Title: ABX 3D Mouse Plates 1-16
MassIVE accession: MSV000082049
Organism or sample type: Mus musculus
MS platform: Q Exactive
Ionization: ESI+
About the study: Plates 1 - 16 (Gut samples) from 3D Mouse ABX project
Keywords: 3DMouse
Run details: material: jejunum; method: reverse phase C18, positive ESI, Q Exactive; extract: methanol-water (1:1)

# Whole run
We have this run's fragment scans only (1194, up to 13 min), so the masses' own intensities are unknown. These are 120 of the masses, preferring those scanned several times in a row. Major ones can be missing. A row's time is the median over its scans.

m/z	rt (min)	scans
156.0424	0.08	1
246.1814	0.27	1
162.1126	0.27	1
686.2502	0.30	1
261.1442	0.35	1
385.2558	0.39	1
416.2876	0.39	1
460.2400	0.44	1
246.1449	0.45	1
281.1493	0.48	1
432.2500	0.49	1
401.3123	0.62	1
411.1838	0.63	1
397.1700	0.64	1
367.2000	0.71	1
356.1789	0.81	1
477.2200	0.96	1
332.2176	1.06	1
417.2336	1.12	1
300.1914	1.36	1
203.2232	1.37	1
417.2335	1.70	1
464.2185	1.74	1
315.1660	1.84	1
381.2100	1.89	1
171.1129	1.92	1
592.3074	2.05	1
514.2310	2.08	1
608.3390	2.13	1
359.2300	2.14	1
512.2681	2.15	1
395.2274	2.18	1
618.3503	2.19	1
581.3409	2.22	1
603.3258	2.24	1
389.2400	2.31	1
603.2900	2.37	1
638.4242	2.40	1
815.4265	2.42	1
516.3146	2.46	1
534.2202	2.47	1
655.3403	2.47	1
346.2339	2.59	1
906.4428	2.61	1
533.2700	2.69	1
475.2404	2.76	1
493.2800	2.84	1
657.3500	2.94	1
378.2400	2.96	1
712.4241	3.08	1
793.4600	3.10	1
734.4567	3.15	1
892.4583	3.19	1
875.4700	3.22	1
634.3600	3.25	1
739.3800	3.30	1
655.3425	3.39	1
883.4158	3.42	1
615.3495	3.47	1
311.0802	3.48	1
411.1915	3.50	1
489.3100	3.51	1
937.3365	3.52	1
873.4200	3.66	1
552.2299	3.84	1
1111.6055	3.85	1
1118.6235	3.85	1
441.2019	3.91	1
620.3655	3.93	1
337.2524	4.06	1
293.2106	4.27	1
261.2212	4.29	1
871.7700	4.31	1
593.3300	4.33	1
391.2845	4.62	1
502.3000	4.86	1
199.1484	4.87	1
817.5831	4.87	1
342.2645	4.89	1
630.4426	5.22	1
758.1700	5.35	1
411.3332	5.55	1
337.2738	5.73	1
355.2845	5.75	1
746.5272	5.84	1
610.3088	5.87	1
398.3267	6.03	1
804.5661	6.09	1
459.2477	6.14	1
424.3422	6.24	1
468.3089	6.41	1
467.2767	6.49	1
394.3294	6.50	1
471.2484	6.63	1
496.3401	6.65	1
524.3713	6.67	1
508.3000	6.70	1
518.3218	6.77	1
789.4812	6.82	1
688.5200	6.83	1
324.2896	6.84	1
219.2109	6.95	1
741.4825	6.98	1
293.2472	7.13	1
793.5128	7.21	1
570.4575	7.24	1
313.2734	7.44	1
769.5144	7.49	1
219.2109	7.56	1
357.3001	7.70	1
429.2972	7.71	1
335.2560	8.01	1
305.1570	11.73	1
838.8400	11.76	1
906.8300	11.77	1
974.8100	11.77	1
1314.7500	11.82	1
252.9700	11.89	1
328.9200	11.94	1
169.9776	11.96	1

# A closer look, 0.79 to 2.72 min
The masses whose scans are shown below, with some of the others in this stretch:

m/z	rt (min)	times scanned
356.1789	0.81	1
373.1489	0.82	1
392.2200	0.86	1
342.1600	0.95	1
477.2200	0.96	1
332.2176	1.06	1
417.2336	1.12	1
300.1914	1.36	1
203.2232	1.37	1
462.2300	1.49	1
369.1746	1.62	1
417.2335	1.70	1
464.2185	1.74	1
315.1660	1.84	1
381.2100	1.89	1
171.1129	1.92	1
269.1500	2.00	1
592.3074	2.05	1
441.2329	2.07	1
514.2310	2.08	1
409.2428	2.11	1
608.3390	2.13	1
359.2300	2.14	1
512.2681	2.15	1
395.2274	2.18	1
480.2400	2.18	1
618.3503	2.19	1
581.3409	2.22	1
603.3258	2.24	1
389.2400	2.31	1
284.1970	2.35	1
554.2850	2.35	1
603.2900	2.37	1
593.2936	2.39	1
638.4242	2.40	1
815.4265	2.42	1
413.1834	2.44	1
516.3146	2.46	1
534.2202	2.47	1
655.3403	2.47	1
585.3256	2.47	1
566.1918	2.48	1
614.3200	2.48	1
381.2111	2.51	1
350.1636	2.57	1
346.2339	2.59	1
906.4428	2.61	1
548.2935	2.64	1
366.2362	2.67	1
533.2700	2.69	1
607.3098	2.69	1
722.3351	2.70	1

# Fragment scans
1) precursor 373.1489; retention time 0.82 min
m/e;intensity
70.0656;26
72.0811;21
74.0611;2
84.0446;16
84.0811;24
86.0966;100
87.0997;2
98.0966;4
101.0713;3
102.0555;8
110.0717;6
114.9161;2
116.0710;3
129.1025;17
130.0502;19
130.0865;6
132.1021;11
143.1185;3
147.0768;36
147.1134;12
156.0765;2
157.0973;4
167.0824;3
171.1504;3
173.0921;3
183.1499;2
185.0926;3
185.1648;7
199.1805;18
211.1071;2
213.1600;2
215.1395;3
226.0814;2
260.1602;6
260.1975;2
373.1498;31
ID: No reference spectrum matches. No confident formula. Small ions: 147.1134 C6H15N2O2+, 147.0768 C5H11N2O3+, 132.1021 C6H14NO2+, 130.0865 C6H12NO2+, 130.0502 C5H8NO3+, 110.0717 C5H8N3+, 102.0555 C4H8NO2+, 86.0966 C5H12N+, 84.0811 C5H10N+, 84.0446 C4H6NO+, 72.0811 C4H10N+, 70.0656 C4H8N+.

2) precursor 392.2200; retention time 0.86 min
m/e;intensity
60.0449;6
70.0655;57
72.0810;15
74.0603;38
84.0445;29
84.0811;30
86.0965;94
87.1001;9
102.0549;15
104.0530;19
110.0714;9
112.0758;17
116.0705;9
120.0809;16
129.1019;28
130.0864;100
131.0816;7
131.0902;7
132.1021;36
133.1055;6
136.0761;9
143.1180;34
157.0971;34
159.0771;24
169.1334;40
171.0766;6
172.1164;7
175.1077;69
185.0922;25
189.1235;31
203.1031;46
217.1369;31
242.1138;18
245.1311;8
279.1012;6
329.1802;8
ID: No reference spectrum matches. No confident formula. Small ions: 171.0766 C7H11N2O3+, 159.0771 C6H11N2O3+, 157.0971 C7H13N2O2+, 143.1180 C7H15N2O+, 136.0761 C8H10NO+, 132.1021 C6H14NO2+, 131.0816 C5H11N2O2+, 130.0864 C6H12NO2+, 120.0809 C8H10N+, 116.0705 C5H10NO2+, 112.0758 C6H10NO+, 110.0714 C5H8N3+, 102.0549 C4H8NO2+, 86.0965 C5H12N+, 84.0811 C5H10N+, 84.0445 C4H6NO+, 74.0603 C3H8NO+, 72.0810 C4H10N+, 70.0655 C4H8N+, 60.0449 C2H6NO+.

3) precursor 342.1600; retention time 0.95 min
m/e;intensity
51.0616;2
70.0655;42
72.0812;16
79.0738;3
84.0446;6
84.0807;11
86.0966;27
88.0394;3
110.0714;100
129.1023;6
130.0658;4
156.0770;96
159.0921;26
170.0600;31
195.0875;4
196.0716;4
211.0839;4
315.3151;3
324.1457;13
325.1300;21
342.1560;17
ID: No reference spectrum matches. Formula candidates: C14H24N5O3S+, score 0.79. Top candidate: [M+H]+ of C14H23N5O3S. If C14H24N5O3S+: fragment formulas: 196.0716 C8H10N3O3+, 195.0875 C8H11N4O2+, 159.0921 C10H11N2+, 156.0770 C6H10N3O2+, 110.0714 C5H8N3+, 86.0966 C5H12N+, 84.0807 C5H10N+, 84.0446 C4H6NO+, 72.0812 C4H10N+, 70.0655 C4H8N+.

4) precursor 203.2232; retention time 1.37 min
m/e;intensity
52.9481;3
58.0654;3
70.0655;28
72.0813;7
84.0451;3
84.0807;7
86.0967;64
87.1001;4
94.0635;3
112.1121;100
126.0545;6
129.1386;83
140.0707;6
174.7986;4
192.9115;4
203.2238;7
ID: [M+H]+ of C10H26N4, probably Spermine, NCCCNCCCCNCCCN. (p = 0.90).
Annotated peaks:
  m/z 70.0655 C4H8N+
  m/z 72.0813 C4H10N+
  m/z 84.0807 C5H10N+
  m/z 86.0967 C5H12N+
  m/z 129.1386 C7H17N2+ (C3H10N2 lost)
  m/z 203.2238 C10H27N4+ (precursor)
Candidates for C10H26N4 [M+H]+, with the chance of each:
  Spermine, NCCCNCCCCNCCCN: 0.90
  not listed: 0.10

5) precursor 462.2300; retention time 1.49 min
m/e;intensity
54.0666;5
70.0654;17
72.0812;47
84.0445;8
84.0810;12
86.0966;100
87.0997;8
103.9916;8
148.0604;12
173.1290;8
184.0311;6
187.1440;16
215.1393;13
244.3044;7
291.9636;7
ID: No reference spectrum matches. No confident formula. Small ions: 173.1290 C8H17N2O2+, 86.0966 C5H12N+, 84.0810 C5H10N+, 84.0445 C4H6NO+, 72.0812 C4H10N+, 70.0654 C4H8N+.

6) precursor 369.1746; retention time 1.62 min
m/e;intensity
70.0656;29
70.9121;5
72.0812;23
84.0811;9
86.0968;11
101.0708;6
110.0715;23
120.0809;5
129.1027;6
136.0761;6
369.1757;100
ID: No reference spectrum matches. Formula candidates: C20H25N4OS+, score 0.63. Top candidate: [M+H]+ of C20H24N4OS. If C20H25N4OS+: assigned product ions: 136.0761 C8H10NO+, 120.0809 C8H10N+, 110.0715 C5H8N3+, 101.0708 C4H9N2O+, 86.0968 C5H12N+, 84.0811 C5H10N+, 72.0812 C4H10N+, 70.0656 C4H8N+.

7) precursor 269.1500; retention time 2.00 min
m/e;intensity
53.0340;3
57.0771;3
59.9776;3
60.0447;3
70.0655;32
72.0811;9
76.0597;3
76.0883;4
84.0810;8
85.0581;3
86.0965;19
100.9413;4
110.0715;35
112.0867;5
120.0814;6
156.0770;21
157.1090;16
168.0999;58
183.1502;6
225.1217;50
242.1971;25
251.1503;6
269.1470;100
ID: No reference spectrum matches. No confident formula. Neutral losses: C3H2O3 to 183.1502. Small ions: 120.0814 C8H10N+, 112.0867 C5H10N3+, 110.0715 C5H8N3+, 86.0965 C5H12N+, 84.0810 C5H10N+, 72.0811 C4H10N+, 70.0655 C4H8N+, 60.0447 C2H6NO+.

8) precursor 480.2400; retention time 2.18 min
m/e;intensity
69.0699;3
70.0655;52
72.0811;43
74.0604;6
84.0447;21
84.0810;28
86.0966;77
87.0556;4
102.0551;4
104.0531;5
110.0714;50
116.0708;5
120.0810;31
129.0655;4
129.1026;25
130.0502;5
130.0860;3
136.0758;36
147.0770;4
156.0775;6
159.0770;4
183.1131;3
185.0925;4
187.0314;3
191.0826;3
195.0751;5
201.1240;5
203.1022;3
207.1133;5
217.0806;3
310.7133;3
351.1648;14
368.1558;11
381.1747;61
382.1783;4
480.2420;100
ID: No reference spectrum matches. No confident formula. Small ions: 159.0770 C6H11N2O3+, 147.0770 C5H11N2O3+, 136.0758 C8H10NO+, 130.0502 C5H8NO3+, 129.0655 C5H9N2O2+, 120.0810 C8H10N+, 116.0708 C5H10NO2+, 110.0714 C5H8N3+, 87.0556 C3H7N2O+, 86.0966 C5H12N+, 84.0810 C5H10N+, 84.0447 C4H6NO+, 74.0604 C3H8NO+, 72.0811 C4H10N+, 70.0655 C4H8N+.

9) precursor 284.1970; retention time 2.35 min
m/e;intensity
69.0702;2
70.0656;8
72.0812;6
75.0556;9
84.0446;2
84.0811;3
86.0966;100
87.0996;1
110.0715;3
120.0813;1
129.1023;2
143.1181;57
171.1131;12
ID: Ion formula C14H26N3O3+; adduct and structure open. Another ion of the same compound would help confirm this. (p = 0.97).
Annotated peaks:
  m/z 70.0656 C4H8N+
  m/z 72.0812 C4H10N+
  m/z 75.0556 C2H7N2O+
  m/z 86.0966 C5H12N+
  m/z 143.1181 C7H15N2O+
  m/z 171.1131 C8H15N2O2+

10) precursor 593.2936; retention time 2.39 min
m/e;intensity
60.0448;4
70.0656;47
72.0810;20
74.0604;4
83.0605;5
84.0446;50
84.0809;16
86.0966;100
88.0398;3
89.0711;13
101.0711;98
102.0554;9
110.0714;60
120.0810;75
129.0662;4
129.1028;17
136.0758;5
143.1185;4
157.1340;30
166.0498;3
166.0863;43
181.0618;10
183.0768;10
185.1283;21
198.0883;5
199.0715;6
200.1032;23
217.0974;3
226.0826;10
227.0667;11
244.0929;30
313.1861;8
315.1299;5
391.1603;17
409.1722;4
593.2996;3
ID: C27H41N6O9+; most likely C27H40N6O9 as [M+H]+. No structure assigned. (p = 0.98).
Annotated peaks:
  m/z 70.0656 C4H8N+
  m/z 72.0810 C4H10N+
  m/z 74.0604 C3H8NO+
  m/z 83.0605 C4H7N2+
  m/z 84.0446 C4H6NO+
  m/z 84.0809 C5H10N+
  m/z 86.0966 C5H12N+
  m/z 89.0711 C3H9N2O+
  m/z 101.0711 C4H9N2O+
  m/z 102.0554 C4H8NO2+
  m/z 110.0714 C5H8N3+
  m/z 120.0810 C8H10N+
  m/z 129.0662 C5H9N2O2+
  m/z 136.0758 C8H10NO+
  m/z 157.1340 C8H17N2O+
  m/z 166.0863 C9H12NO2+
  m/z 181.0618 C8H9N2O3+
  m/z 183.0768 C8H11N2O3+
  m/z 185.1283 C9H17N2O2+
  m/z 198.0883 C8H12N3O3+
  m/z 199.0715 C8H11N2O4+
  m/z 200.1032 C8H14N3O3+
  m/z 226.0826 C9H12N3O4+
  m/z 227.0667 C9H11N2O5+
  m/z 244.0929 C9H14N3O5+
  m/z 313.1861 C13H29O8+
  m/z 315.1299 C12H19N4O6+
  m/z 391.1603 C18H23N4O6+
  m/z 409.1722 C18H25N4O7+
  m/z 593.2996 C27H41N6O9+ (precursor)
Candidates for C27H40N6O9 [M+H]+, with the chance of each:
  CC(C)CC(N)C(=O)NC(C)C(=O)NC(CCC(N)=O)C(=O)NC(CC(=O)O)C(=O)NC(Cc1ccccc1)C(=O)O (in silico): 0.15
  not listed: 0.85

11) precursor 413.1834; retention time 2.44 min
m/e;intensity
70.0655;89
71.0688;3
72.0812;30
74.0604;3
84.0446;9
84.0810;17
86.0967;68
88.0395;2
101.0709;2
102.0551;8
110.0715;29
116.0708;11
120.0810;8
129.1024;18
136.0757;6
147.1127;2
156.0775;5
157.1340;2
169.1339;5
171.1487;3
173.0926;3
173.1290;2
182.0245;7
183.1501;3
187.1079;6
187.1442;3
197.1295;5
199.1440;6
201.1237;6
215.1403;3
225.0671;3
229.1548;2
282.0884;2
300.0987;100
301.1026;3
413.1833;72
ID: C16H30N4NaO5S+; most likely C16H30N4O5S as [M+Na]+. No structure assigned. (p = 0.87). Class: Polypeptides. Another ion of the same compound would help confirm this.
Annotated peaks:
  m/z 70.0655 C4H8N+
  m/z 72.0812 C4H10N+
  m/z 84.0446 C4H6NO+
  m/z 84.0810 C5H10N+
  m/z 86.0967 C5H12N+
  m/z 102.0551 C4H8NO2+
  m/z 110.0715 C5H8N3+
  m/z 116.0708 C5H10NO2+
  m/z 120.0810 C8H10N+
  m/z 136.0757 C8H10NO+
  m/z 156.0775 C6H10N3O2+
  m/z 169.1339 C9H17N2O+
  m/z 187.1079 C8H15N2O3+
  m/z 199.1440 C10H19N2O2+
  m/z 201.1237 C9H17N2O3+
  m/z 300.0987 C10H19N3NaO4S+
  m/z 413.1833 C16H30N4NaO5S+ (precursor)

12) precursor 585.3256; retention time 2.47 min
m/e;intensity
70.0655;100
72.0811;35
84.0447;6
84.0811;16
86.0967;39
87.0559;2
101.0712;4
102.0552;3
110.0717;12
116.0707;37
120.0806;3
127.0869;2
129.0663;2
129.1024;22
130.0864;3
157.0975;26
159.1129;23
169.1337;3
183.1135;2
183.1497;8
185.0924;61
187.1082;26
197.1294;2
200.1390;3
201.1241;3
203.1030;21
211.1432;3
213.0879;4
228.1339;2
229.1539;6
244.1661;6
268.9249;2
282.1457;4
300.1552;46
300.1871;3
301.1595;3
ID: Ion formula C26H45N6O9+; adduct and structure open. (p = 0.91).
Annotated peaks:
  m/z 70.0655 C4H8N+
  m/z 72.0811 C4H10N+
  m/z 84.0447 C4H6NO+
  m/z 84.0811 C5H10N+
  m/z 86.0967 C5H12N+
  m/z 110.0717 C5H8N3+
  m/z 116.0707 C5H10NO2+
  m/z 157.0975 C7H13N2O2+
  m/z 159.1129 C7H15N2O2+
  m/z 183.1497 C10H19N2O+
  m/z 185.0924 C8H13N2O3+
  m/z 187.1082 C8H15N2O3+
  m/z 203.1030 C8H15N2O4+
  m/z 244.1661 C11H22N3O3+
  m/z 300.1552 C13H22N3O5+

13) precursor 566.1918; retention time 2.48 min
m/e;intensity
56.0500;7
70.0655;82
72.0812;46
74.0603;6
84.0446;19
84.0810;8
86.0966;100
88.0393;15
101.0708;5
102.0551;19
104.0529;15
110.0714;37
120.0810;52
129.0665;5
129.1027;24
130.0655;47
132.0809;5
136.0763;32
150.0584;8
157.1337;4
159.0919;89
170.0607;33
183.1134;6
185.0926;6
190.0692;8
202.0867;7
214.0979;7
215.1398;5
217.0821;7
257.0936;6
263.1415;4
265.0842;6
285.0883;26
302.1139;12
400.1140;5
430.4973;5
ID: C24H32N5O9S+; most likely C24H31N5O9S as [M+H]+. No structure assigned. (p = 0.96). Class: Polypeptides.
Annotated peaks:
  m/z 56.0500 C3H6N+
  m/z 70.0655 C4H8N+
  m/z 72.0812 C4H10N+
  m/z 74.0603 C3H8NO+
  m/z 84.0446 C4H6NO+
  m/z 84.0810 C5H10N+
  m/z 86.0966 C5H12N+
  m/z 88.0393 C3H6NO2+
  m/z 101.0708 C4H9N2O+
  m/z 102.0551 C4H8NO2+
  m/z 104.0529 C4H10NS+
  m/z 110.0714 C5H8N3+
  m/z 120.0810 C8H10N+
  m/z 129.0665 C5H9N2O2+
  m/z 130.0655 C9H8N+
  m/z 132.0809 C9H10N+
  m/z 136.0763 C8H10NO+
  m/z 150.0584 C5H12NO2S+
  m/z 157.1337 C8H17N2O+
  m/z 159.0919 C10H11N2+
  m/z 170.0607 C11H8NO+
  m/z 183.1134 C9H15N2O2+
  m/z 185.0926 C8H13N2O3+
  m/z 190.0692 C11H12NS+
  m/z 202.0867 C12H12NO2+
  m/z 215.1398 C10H19N2O3+
  m/z 217.0821 C8H13N2O5+
Candidates for C24H31N5O9S [M+H]+, with the chance of each:
  CSCCC(NC(=O)C(CC(=O)O)NC(=O)C(CC(=O)O)NC(=O)C(N)Cc1c[nH]c2ccccc12)C(=O)O (in silico): 0.22
  not listed: 0.78

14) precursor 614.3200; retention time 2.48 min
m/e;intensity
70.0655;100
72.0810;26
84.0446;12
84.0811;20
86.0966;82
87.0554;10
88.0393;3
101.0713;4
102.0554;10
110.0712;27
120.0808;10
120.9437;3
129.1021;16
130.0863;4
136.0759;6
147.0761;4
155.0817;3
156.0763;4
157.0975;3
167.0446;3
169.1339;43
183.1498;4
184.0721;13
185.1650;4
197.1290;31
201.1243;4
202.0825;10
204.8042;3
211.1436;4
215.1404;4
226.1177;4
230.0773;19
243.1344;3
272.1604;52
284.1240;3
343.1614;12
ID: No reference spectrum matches. No confident formula. Small ions: 169.1339 C9H17N2O+, 136.0759 C8H10NO+, 120.0808 C8H10N+, 110.0712 C5H8N3+, 102.0554 C4H8NO2+, 87.0554 C3H7N2O+, 86.0966 C5H12N+, 84.0811 C5H10N+, 84.0446 C4H6NO+, 72.0810 C4H10N+, 70.0655 C4H8N+.

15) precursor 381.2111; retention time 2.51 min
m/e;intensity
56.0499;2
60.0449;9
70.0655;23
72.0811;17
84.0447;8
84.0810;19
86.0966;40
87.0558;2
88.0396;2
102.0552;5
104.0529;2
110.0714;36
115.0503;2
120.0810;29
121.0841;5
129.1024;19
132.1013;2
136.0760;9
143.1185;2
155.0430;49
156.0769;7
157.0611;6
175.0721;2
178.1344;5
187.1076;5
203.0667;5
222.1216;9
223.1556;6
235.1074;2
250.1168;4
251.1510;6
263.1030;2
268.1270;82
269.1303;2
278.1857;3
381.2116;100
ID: C16H30N4NaO5+; most likely C16H30N4O5 as [M+Na]+. No structure assigned. (p = 0.90).
Annotated peaks:
  m/z 60.0449 C2H6NO+
  m/z 70.0655 C4H8N+
  m/z 72.0811 C4H10N+
  m/z 84.0447 C4H6NO+
  m/z 84.0810 C5H10N+
  m/z 86.0966 C5H12N+
  m/z 102.0552 C4H8NO2+
  m/z 110.0714 C5H8N3+
  m/z 120.0810 C8H10N+
  m/z 136.0760 C8H10NO+
  m/z 155.0430 C4H8N2NaO3+
  m/z 156.0769 C6H10N3O2+
  m/z 157.0611 C6H9N2O3+
  m/z 178.1344 C10H16N3+
  m/z 187.1076 C8H15N2O3+
  m/z 203.0667 C7H11N2O5+
  m/z 222.1216 C9H17N3NaO2+
  m/z 223.1556 C11H19N4O+
  m/z 250.1168 C10H17N3NaO3+
  m/z 251.1510 C12H19N4O2+
  m/z 268.1270 C10H19N3NaO4+
  m/z 381.2116 C16H30N4NaO5+ (precursor)

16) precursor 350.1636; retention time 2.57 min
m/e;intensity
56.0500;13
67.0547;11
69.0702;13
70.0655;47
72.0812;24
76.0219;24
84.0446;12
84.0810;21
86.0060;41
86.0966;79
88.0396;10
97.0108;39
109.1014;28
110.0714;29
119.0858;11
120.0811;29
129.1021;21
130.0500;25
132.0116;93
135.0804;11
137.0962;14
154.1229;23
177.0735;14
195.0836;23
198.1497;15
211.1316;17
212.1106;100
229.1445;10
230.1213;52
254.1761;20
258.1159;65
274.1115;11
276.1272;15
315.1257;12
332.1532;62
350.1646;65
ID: C15H28NO6S+; most likely C15H27NO6S as [M+H]+. No structure assigned. (p = 0.92).
Annotated peaks:
  m/z 56.0500 C3H6N+
  m/z 67.0547 C5H7+
  m/z 69.0702 C5H9+
  m/z 70.0655 C4H8N+
  m/z 72.0812 C4H10N+
  m/z 76.0219 C2H6NS+
  m/z 84.0446 C4H6NO+
  m/z 84.0810 C5H10N+
  m/z 86.0060 C3H4NS+
  m/z 86.0966 C5H12N+
  m/z 88.0396 C3H6NO2+
  m/z 97.0108 C5H5S+
  m/z 109.1014 C8H13+
  m/z 119.0858 C9H11+
  m/z 120.0811 C8H10N+
  m/z 130.0500 C5H8NO3+
  m/z 132.0116 C4H6NO2S+
  m/z 135.0804 C9H11O+
  m/z 137.0962 C9H13O+
  m/z 154.1229 C9H16NO+
  m/z 177.0735 C11H13S+
  m/z 198.1497 C11H20NO2+
  m/z 212.1106 C11H18NOS+
  m/z 229.1445 C12H21O4+
  m/z 230.1213 C11H20NO2S+
  m/z 254.1761 C14H24NO3+ (CH4O3S lost)
  m/z 258.1159 C12H20NO3S+ (C3H8O3 lost)
  m/z 274.1115 C12H20NO4S+ (C3H8O2 lost)
  m/z 276.1272 C12H22NO4S+ (C3H6O2 lost)
  m/z 315.1257 C15H23O5S+ (H2O + NH3 lost)
  m/z 332.1532 C15H26NO5S+ (H2O lost)
  m/z 350.1646 C15H28NO6S+ (precursor)
Candidates for C15H27NO6S [M+H]+, with the chance of each:
  O=C(CCCCCCCC1NC(C(=O)O)CS1)OCC(O)CO (in silico): 0.21
  not listed: 0.79

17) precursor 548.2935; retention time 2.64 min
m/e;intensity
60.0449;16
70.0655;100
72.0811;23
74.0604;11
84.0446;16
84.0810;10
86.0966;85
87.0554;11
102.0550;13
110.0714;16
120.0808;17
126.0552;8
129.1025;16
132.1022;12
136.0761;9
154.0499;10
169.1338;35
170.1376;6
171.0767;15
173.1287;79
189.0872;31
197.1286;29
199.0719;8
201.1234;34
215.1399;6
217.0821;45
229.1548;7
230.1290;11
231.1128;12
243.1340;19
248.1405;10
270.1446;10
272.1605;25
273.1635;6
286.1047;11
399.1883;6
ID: C23H42N5O10+; most likely C23H41N5O10 as [M+H]+. No structure assigned. (p = 0.91).
Annotated peaks:
  m/z 60.0449 C2H6NO+
  m/z 70.0655 C4H8N+
  m/z 72.0811 C4H10N+
  m/z 74.0604 C3H8NO+
  m/z 84.0446 C4H6NO+
  m/z 84.0810 C5H10N+
  m/z 86.0966 C5H12N+
  m/z 87.0554 C3H7N2O+
  m/z 102.0550 C4H8NO2+
  m/z 110.0714 C5H8N3+
  m/z 120.0808 C8H10N+
  m/z 126.0552 C6H8NO2+
  m/z 132.1022 C6H14NO2+
  m/z 136.0761 C8H10NO+
  m/z 154.0499 C7H8NO3+
  m/z 169.1338 C9H17N2O+
  m/z 171.0767 C7H11N2O3+
  m/z 173.1287 C8H17N2O2+
  m/z 189.0872 C7H13N2O4+
  m/z 197.1286 C10H17N2O2+
  m/z 199.0719 C8H11N2O4+
  m/z 201.1234 C9H17N2O3+
  m/z 215.1399 C10H19N2O3+
  m/z 217.0821 C8H13N2O5+
  m/z 229.1548 C11H21N2O3+
  m/z 230.1290 C13H16N3O+
  m/z 231.1128 C13H15N2O2+
  m/z 243.1340 C11H19N2O4+
  m/z 248.1405 C13H18N3O2+
  m/z 270.1446 C12H20N3O4+
  m/z 272.1605 C12H22N3O4+
  m/z 399.1883 C17H27N4O7+

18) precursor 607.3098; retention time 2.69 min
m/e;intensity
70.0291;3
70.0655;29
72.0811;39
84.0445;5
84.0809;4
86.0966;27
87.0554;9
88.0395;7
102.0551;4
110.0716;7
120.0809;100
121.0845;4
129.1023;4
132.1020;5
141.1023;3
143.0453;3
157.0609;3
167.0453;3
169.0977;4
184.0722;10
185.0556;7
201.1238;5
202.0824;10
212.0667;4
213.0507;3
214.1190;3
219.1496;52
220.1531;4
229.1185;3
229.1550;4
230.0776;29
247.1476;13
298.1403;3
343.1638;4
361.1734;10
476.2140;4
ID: C28H43N6O9+; most likely C28H42N6O9 as [M+H]+. No structure assigned. (p = 0.97).
Annotated peaks:
  m/z 70.0655 C4H8N+
  m/z 72.0811 C4H10N+
  m/z 84.0445 C4H6NO+
  m/z 86.0966 C5H12N+
  m/z 87.0554 C3H7N2O+
  m/z 88.0395 C3H6NO2+
  m/z 110.0716 C5H8N3+
  m/z 120.0809 C8H10N+
  m/z 132.1020 C6H14NO2+
  m/z 169.0977 C8H13N2O2+
  m/z 185.0556 C7H9N2O4+
  m/z 201.1238 C9H17N2O3+
  m/z 202.0824 C7H12N3O4+
  m/z 219.1496 C13H19N2O+
  m/z 229.1550 C11H21N2O3+
  m/z 230.0776 C8H12N3O5+
  m/z 247.1476 C19H19+
  m/z 476.2140 C22H30N5O7+
Candidates for C28H42N6O9 [M+H]+, with the chance of each:
  CCC(C)C(NC(=O)C(CC(=O)O)NC(=O)C(CC(N)=O)NC(=O)C(NC(=O)C(N)Cc1ccccc1)C(C)C)C(=O)O (in silico): 0.07
  CC(C)CC(NC(=O)C(CC(=O)O)NC(=O)C(CC(N)=O)NC(=O)C(NC(=O)C(N)Cc1ccccc1)C(C)C)C(=O)O (in silico): 0.04
  not listed: 0.89

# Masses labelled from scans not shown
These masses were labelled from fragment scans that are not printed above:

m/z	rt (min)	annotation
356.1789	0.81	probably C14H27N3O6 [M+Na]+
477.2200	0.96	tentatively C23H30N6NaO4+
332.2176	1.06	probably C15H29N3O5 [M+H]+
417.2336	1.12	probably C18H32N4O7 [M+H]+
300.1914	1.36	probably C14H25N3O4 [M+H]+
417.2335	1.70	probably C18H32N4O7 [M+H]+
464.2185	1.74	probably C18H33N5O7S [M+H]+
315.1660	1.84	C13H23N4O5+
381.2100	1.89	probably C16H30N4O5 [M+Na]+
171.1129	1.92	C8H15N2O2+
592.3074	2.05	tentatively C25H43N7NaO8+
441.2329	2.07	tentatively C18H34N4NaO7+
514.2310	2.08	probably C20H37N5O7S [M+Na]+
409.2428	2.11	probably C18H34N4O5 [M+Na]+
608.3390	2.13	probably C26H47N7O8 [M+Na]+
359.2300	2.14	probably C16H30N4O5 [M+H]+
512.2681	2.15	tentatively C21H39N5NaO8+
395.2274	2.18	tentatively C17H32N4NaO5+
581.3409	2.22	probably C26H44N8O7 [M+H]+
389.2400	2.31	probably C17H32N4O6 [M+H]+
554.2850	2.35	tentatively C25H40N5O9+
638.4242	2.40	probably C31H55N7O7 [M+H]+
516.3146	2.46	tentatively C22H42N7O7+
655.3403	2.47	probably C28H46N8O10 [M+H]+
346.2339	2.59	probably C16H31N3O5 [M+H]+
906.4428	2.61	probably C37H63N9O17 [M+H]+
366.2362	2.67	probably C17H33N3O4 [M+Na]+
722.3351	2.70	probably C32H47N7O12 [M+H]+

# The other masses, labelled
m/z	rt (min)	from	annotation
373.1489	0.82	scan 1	unlabelled
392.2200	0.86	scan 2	unlabelled
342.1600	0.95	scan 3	unlabelled
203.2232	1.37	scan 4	likely Spermine, C10H26N4 [M+H]+
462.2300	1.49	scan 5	unlabelled
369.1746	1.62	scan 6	unlabelled
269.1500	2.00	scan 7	unlabelled
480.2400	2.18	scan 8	unlabelled
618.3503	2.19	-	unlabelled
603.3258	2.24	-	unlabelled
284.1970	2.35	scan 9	probably C14H26N3O3+
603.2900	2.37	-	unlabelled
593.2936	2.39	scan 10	probably C27H40N6O9 [M+H]+
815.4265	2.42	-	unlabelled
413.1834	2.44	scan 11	probably C16H30N4O5S [M+Na]+
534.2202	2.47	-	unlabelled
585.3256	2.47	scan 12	C26H45N6O9+
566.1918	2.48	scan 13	probably C24H31N5O9S [M+H]+
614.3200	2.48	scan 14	unlabelled
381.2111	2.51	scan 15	probably C16H30N4O5 [M+Na]+
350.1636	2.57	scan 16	probably C15H27NO6S [M+H]+
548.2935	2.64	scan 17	probably C23H41N5O10 [M+H]+
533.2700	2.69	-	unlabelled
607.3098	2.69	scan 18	probably C28H42N6O9 [M+H]+